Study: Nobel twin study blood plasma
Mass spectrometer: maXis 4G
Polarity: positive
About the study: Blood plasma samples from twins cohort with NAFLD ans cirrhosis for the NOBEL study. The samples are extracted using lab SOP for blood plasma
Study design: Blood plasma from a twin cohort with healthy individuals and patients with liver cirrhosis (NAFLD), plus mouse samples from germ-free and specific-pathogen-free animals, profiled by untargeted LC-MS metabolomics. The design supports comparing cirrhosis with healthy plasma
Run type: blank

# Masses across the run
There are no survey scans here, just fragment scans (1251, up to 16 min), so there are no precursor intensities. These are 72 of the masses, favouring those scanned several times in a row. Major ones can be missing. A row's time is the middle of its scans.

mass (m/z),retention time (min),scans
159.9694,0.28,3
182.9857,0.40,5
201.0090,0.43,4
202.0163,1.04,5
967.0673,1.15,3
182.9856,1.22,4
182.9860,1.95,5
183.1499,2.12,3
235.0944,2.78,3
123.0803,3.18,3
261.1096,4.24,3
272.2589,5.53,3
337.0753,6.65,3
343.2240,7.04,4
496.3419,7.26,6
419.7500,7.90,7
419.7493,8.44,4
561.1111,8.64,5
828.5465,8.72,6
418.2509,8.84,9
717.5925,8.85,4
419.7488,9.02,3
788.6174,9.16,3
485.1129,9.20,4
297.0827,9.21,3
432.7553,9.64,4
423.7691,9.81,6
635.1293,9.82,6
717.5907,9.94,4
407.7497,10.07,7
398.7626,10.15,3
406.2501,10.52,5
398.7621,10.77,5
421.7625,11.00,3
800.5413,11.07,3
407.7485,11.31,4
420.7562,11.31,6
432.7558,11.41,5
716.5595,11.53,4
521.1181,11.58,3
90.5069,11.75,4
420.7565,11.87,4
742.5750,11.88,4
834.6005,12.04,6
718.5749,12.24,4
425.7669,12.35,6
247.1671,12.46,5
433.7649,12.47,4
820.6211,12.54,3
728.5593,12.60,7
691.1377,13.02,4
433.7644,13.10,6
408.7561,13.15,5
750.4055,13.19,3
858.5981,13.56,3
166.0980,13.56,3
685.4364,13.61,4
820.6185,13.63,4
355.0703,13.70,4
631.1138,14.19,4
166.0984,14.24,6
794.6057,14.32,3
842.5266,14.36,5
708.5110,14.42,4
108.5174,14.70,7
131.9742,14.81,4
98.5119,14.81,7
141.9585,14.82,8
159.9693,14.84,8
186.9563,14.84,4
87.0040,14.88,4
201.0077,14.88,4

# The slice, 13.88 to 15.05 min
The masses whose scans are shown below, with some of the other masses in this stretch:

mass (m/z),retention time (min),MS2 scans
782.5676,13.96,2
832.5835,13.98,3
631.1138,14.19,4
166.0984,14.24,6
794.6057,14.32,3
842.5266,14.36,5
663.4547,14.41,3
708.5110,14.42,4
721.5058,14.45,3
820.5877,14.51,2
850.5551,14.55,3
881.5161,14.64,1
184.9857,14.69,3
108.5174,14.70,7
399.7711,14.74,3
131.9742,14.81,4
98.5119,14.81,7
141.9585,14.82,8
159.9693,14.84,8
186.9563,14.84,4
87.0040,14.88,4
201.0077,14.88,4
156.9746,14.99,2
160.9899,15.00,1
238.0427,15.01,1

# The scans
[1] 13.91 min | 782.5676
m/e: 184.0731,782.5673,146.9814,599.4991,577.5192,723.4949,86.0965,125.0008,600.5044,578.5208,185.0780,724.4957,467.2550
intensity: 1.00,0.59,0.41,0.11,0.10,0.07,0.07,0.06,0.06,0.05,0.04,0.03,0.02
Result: Composition C42H82NNaO8P+; not identified further. Class: Glycerophospholipids.
Peaks:
782.5673 C42H82NNaO8P+ precursor
723.4949 C39H73NaO8P+
599.4991 C37H68NaO4+
146.9814 C2H5NaO4P+
125.0008 C2H6O4P+
86.0965 C5H12N+

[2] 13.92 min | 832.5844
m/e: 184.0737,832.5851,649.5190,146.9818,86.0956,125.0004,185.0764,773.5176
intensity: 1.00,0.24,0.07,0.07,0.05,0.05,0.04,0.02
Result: C48H83NO8P+; most likely C48H82NO8P as [M+H]+. No structure assigned. Class: Glycerophospholipids.
Peaks:
832.5851 C48H83NO8P+ precursor
125.0004 C2H6O4P+
86.0956 C5H12N+

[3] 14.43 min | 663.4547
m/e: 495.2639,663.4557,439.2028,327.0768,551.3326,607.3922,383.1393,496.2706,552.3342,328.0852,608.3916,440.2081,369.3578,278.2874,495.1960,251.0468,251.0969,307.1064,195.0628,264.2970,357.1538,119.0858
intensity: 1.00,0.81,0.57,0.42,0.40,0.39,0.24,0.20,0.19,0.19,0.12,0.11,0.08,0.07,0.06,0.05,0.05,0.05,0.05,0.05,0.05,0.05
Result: Tentative: Tris(2,4-di-tert-butylphenyl)phosphate (C42H63O4P, [M+H]+), CC(C)(C)c1ccc(OP(=O)(Oc2ccc(C(C)(C)C)cc2C(C)(C)C)Oc2ccc(C(C)(C)C)cc2C(C)(C)C)c(C(C)(C)C)c1, or a close isomer. (Organic phosphoric acids and derivatives).
Peaks:
663.4557 C42H64O4P+ precursor
607.3922 C38H56O4P+
495.2639 C30H40O4P+
439.2028 C26H32O4P+
383.1393 C22H24O4P+
328.0852 C18H17O4P+•
327.0768 C18H16O4P+

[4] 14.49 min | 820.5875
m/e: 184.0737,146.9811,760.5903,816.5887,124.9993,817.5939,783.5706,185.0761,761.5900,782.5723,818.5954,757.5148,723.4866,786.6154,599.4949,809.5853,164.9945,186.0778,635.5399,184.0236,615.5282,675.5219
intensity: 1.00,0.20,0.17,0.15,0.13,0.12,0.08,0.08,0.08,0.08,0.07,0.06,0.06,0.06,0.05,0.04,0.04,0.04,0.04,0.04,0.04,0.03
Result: C47H83NO8P+; most likely C47H82NO8P as [M+H]+. No structure assigned. Class: Glycerophospholipids.
Peaks:
782.5723 C44H81NO8P+
757.5148 C45H74O7P+
164.9945 C4H6O5P+
124.9993 C2H6O4P+

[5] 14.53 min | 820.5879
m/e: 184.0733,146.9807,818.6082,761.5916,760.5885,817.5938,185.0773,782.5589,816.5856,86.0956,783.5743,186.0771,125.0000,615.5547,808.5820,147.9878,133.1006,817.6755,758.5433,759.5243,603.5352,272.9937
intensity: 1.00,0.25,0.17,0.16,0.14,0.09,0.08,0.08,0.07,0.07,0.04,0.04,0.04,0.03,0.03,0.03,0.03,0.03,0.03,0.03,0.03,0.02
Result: Best ion formula, uncertain: C47H83NO8P+.
Peaks:
125.0000 C2H6O4P+
86.0956 C5H12N+

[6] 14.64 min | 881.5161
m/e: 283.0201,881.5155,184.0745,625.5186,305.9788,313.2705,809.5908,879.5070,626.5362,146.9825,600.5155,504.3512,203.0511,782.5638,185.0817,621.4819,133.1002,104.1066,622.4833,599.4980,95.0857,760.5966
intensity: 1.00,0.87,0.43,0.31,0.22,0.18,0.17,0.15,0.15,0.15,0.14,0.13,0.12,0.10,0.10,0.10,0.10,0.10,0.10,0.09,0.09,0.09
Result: Formula: undetermined. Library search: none.

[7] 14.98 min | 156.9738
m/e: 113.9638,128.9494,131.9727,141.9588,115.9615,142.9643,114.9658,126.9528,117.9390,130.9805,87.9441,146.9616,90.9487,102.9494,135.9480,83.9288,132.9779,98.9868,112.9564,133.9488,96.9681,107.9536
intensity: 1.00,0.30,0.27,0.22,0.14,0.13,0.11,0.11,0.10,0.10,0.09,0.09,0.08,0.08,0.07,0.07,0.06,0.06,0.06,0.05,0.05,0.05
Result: Reads as inorganic or metal-containing ion.

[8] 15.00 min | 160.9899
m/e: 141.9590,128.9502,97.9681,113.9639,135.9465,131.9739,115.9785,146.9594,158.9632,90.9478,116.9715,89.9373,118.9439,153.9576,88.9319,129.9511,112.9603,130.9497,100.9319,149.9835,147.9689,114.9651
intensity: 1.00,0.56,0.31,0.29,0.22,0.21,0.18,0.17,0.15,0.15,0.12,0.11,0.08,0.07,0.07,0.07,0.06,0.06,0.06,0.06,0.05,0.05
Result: Reads as inorganic or metal-containing ion.

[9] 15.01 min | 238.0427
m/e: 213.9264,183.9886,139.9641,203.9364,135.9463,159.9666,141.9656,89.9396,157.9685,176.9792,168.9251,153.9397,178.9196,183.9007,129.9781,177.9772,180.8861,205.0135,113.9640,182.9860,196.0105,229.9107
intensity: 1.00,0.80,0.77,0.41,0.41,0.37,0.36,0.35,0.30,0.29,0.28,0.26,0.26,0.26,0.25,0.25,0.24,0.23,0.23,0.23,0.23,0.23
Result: Reads as inorganic or metal-containing ion.

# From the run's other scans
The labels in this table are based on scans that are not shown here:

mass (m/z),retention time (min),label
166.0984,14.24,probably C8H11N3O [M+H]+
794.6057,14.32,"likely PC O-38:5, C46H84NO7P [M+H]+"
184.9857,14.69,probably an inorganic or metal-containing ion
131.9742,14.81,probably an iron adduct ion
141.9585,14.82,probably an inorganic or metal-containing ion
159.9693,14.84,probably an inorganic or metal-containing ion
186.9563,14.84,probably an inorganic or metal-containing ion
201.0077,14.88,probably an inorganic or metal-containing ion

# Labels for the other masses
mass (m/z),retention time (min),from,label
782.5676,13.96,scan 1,C42H82NNaO8P+
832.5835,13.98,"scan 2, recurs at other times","probably C48H82NO8P [M+H]+ (perhaps background, or a peak's tail)"
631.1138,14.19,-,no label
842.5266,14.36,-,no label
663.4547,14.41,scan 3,"tentatively Tris(2,4-di-tert-butylphenyl)phosphate or an isomer, C42H63O4P [M+H]+, usually a lab contaminant"
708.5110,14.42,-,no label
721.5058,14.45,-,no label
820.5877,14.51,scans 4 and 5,probably C47H82NO8P [M+H]+
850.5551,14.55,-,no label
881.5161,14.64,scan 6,no label
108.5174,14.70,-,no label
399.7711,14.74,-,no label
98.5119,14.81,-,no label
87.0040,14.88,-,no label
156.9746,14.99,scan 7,probably an inorganic or metal-containing ion
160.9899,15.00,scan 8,probably an inorganic or metal-containing ion
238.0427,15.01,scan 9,probably an inorganic or metal-containing ion